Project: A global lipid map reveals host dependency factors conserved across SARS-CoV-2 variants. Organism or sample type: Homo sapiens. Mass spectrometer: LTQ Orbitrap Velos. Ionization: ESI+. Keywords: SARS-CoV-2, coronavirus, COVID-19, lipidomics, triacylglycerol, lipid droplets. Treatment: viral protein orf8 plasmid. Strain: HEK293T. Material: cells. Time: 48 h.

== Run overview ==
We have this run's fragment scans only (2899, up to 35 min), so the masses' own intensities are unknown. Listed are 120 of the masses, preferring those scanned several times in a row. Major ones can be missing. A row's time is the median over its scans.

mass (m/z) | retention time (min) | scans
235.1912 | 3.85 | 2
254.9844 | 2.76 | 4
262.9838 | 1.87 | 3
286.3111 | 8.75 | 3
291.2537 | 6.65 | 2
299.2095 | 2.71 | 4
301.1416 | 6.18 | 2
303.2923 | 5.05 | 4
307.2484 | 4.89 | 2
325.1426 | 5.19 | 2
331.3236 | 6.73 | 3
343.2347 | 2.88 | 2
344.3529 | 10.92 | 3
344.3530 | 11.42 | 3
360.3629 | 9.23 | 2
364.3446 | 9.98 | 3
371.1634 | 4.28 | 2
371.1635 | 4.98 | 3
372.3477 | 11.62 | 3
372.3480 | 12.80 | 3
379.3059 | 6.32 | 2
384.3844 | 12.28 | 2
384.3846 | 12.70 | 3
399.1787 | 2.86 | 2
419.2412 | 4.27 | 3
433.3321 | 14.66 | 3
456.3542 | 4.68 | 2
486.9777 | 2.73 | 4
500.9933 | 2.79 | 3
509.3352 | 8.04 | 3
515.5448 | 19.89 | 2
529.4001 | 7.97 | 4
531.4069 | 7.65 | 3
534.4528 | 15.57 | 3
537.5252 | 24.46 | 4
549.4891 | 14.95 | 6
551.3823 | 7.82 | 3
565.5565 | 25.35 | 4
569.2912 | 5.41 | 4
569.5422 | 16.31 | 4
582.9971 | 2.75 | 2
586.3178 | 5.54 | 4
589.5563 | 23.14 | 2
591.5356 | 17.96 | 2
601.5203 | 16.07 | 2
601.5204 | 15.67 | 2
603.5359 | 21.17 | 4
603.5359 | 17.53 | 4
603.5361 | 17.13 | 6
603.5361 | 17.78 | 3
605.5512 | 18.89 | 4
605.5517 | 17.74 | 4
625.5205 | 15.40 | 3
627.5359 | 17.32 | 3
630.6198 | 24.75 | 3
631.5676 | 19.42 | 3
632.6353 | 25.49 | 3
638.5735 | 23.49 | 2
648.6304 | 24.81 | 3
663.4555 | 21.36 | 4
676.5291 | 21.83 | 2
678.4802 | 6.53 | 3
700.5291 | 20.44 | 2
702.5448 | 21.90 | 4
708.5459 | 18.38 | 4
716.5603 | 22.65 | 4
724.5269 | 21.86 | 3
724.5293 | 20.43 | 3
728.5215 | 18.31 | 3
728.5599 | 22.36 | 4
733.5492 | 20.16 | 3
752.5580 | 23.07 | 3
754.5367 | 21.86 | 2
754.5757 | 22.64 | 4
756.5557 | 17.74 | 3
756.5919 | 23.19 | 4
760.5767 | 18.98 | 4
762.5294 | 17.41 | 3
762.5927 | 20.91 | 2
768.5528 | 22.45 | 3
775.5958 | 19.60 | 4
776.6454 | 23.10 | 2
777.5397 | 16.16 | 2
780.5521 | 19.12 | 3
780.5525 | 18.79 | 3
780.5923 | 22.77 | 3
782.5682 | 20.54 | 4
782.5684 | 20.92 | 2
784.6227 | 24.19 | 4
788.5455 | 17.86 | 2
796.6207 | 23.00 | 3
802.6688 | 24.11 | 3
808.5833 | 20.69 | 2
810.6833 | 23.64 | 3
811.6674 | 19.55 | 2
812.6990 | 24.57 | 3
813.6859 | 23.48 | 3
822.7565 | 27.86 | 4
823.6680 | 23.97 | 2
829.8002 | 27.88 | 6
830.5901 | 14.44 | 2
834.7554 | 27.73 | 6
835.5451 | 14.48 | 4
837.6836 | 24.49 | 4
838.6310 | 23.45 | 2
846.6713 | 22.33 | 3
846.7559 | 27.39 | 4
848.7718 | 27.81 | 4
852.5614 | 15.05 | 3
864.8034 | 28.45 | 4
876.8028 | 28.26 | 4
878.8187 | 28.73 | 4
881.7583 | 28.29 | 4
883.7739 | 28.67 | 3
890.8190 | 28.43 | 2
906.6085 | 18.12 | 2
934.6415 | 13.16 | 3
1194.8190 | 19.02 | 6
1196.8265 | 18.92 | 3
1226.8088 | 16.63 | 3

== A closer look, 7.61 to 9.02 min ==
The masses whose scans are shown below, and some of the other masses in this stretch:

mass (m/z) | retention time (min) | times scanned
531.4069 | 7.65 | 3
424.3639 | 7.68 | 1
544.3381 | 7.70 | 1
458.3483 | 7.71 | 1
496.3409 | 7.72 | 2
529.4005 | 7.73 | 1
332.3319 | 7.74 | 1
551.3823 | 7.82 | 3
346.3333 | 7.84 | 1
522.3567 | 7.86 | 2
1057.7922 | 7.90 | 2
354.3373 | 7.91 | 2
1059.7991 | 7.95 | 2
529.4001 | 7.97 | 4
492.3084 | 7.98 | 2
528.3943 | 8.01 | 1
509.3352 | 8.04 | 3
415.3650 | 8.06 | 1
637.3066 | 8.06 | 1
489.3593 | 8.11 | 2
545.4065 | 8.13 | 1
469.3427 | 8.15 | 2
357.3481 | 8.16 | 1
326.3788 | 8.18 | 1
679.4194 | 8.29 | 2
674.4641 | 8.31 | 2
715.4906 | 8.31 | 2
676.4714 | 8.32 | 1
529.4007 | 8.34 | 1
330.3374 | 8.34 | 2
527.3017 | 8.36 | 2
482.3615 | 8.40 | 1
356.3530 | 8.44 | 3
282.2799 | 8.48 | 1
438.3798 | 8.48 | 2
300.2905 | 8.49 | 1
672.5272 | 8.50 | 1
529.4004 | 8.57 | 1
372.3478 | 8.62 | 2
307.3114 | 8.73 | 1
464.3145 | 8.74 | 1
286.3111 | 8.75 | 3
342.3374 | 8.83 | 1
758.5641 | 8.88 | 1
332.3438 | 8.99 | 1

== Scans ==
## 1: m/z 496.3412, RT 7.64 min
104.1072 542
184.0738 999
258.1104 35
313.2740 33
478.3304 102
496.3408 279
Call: LPC 16:0, C24H50NO7P, [M+H]+; lysophosphatidylcholine by its class-specific fragments.
Peaks:
104.1072 = C5H14NO+
184.0738 = C5H15NO4P+
478.3304 = C24H49NO6P+
496.3408 = C24H51NO7P+ (precursor)

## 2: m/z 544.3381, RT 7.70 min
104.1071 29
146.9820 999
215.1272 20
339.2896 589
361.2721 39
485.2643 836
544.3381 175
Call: Likely formula C26H52NO7P ([M+Na]+, ion C26H52NNaO7P+).
Peaks:
146.9820 = C2H5NaO4P+
339.2896 = C21H39O3+
485.2643 = C23H43NaO7P+
544.3381 = C26H52NNaO7P+ (precursor)

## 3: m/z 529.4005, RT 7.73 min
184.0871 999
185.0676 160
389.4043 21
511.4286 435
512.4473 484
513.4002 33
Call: Tentative composition C32H53N2O4+. This scan alone may not settle the call.

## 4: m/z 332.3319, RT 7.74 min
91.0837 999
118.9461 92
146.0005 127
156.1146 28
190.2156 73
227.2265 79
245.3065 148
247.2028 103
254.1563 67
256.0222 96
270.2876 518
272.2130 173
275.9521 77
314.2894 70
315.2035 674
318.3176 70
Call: The ion is C23H42N+. This scan alone may not settle the call. Much of the strong signal is not assigned to this ion.

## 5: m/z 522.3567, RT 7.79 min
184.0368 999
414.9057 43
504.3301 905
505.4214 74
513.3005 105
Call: Tentative composition C26H53NO7P+. Much of the strong signal is not assigned to this ion.

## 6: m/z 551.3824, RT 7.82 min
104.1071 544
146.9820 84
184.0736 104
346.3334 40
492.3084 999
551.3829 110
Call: Tentative composition C32H52N2NaO4+. This ion alone may not settle the call.
Peaks:
104.1071 = C5H14NO+
346.3334 = C20H44NO3+
492.3084 = C29H43NNaO4+
551.3829 = C32H52N2NaO4+ (precursor)

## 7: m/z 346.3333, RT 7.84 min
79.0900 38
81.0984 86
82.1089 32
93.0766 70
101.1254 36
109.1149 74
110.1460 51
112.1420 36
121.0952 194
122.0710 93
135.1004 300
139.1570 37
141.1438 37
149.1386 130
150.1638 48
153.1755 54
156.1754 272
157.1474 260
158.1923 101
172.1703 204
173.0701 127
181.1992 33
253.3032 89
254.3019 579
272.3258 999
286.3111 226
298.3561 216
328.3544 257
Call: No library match. No confident formula. Mass differences fit C2H4O2 to 286.3111. Small ions: 172.1703 C10H22NO+, 156.1754 C10H22N+.

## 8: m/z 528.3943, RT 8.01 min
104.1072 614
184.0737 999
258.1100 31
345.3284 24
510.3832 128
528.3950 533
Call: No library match. No confident formula. Mass differences fit H2O to 510.3832. Small ions: 104.1072 C5H14NO+. Often a marker: 104.1072 (choline); isomers are possible.

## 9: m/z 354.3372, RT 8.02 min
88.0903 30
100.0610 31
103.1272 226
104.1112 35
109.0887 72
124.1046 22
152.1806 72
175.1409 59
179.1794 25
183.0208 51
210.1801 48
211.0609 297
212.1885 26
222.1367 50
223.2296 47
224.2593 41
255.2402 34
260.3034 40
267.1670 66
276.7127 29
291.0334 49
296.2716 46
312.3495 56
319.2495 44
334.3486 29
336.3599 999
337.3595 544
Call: Tentative composition C22H44NO2+. Much of the strong signal is not assigned to this ion.

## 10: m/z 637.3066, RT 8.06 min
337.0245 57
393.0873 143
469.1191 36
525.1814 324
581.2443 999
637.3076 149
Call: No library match. Formula candidates: C33H51O8P2+, score 0.44. Mass differences fit C4H8 to 581.2443.

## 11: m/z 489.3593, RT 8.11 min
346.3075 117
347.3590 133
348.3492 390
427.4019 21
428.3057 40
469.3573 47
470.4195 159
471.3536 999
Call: The ion is C30H49O5+. This scan alone may not settle the call.

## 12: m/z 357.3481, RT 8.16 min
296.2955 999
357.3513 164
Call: Tentatively 3-(hexadecanoylamino)-N,N-dimethylpropan-1-amine oxide, CCCCCCCCCCCCCCCC(=O)NCCC[N+](C)(C)[O-] or a related isomer (C21H44N2O2, [M+H]+).
Peaks:
296.2955 = C19H38NO+
357.3513 = C21H45N2O2+ (precursor)

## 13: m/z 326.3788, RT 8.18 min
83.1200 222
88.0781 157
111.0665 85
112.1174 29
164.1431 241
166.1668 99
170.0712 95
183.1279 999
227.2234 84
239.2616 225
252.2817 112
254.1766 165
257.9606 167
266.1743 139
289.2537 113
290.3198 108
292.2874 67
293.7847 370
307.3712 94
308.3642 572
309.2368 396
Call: Tentative composition C22H48N+. Much of the strong signal is not assigned to this ion.

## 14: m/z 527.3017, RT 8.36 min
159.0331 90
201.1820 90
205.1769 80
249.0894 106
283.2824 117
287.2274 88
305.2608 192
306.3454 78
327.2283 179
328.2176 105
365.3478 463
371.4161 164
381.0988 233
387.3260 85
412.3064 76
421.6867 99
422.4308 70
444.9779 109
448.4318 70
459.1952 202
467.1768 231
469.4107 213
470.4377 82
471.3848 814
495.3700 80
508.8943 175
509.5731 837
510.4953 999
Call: Tentative composition C31H43O7+. This scan alone may not settle the call. Much of the strong signal is not assigned to this ion.

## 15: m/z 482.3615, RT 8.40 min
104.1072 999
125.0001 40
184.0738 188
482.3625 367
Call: Likely the lipid LPC O-16:0 (C24H52NO6P, [M+H]+).
Peaks:
104.1072 = C5H14NO+
125.0001 = C2H6O4P+
184.0738 = C5H15NO4P+
482.3625 = C24H53NO6P+ (precursor)

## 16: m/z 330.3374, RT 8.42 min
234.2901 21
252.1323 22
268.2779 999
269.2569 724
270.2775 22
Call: The ion is C20H44NO2+.

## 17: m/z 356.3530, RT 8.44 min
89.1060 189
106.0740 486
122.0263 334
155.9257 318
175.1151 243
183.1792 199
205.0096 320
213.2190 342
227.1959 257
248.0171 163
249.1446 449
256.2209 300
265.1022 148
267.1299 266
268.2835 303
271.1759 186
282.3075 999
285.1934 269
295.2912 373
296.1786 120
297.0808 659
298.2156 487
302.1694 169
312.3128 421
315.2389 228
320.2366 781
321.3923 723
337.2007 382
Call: Tentative composition C22H46NO2+. Much of the strong signal is not assigned to this ion.

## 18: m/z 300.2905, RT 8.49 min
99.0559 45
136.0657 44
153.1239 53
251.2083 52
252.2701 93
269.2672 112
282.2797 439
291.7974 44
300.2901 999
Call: Likely formula C18H37NO2 ([M+H]+, ion C18H38NO2+).
Peaks:
252.2701 = C17H34N+
282.2797 = C18H36NO+
300.2901 = C18H38NO2+ (precursor)

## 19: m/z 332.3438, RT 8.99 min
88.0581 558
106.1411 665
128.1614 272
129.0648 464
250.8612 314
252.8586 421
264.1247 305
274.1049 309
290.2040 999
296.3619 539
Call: Tentative composition C20H44NO2+. What was isolated is the M+2 isotope of that ion.

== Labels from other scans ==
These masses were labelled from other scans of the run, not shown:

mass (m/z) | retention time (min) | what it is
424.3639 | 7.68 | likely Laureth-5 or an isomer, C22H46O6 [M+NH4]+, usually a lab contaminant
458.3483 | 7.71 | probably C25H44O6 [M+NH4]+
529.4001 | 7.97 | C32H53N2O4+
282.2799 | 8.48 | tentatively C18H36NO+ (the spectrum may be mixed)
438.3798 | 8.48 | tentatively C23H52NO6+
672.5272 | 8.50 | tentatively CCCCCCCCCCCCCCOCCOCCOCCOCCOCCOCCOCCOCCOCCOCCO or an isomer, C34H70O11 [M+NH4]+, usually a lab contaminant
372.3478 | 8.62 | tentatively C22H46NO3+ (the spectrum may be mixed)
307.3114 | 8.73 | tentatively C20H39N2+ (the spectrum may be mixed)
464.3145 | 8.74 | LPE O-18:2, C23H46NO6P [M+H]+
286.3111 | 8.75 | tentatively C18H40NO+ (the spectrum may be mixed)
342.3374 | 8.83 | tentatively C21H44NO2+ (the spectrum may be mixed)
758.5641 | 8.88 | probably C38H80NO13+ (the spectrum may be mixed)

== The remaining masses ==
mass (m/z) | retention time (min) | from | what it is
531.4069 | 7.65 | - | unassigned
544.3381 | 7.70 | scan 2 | probably C26H52NO7P [M+Na]+
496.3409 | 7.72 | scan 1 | LPC 16:0, C24H50NO7P [M+H]+
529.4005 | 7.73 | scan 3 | tentatively C32H53N2O4+
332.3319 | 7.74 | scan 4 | probably C23H42N+ (the spectrum may be mixed)
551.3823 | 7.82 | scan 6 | tentatively C32H52N2NaO4+
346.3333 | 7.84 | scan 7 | unassigned
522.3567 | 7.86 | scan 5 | tentatively C26H53NO7P+ (the spectrum may be mixed)
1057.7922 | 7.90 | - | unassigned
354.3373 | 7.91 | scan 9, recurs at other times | tentatively C22H44NO2+ (the spectrum may be mixed) (perhaps background, or a peak's tail)
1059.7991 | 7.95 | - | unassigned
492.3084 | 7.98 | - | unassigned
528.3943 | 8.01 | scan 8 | unassigned
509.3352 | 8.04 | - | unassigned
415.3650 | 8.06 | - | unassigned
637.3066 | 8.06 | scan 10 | unassigned
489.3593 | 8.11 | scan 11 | probably C30H49O5+
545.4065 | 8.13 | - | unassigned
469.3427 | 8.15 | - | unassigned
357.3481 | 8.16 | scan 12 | tentatively 3-(hexadecanoylamino)-N,N-dimethylpropan-1-amine oxide or an isomer, C21H44N2O2 [M+H]+, usually a lab contaminant
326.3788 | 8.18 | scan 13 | tentatively C22H48N+ (the spectrum may be mixed)
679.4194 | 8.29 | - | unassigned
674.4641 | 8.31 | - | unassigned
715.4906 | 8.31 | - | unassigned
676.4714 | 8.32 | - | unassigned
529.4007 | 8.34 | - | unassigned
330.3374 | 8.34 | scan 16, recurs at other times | probably C20H44NO2+ (perhaps background, or a peak's tail)
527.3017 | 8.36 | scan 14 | tentatively C31H43O7+ (the spectrum may be mixed)
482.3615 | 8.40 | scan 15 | likely LPC O-16:0, C24H52NO6P [M+H]+
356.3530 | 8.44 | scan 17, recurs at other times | tentatively C22H46NO2+ (the spectrum may be mixed) (perhaps background, or a peak's tail)
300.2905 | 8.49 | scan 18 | probably C18H37NO2 [M+H]+
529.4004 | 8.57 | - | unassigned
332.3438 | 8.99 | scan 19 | perhaps an isotope peak of C20H44NO2+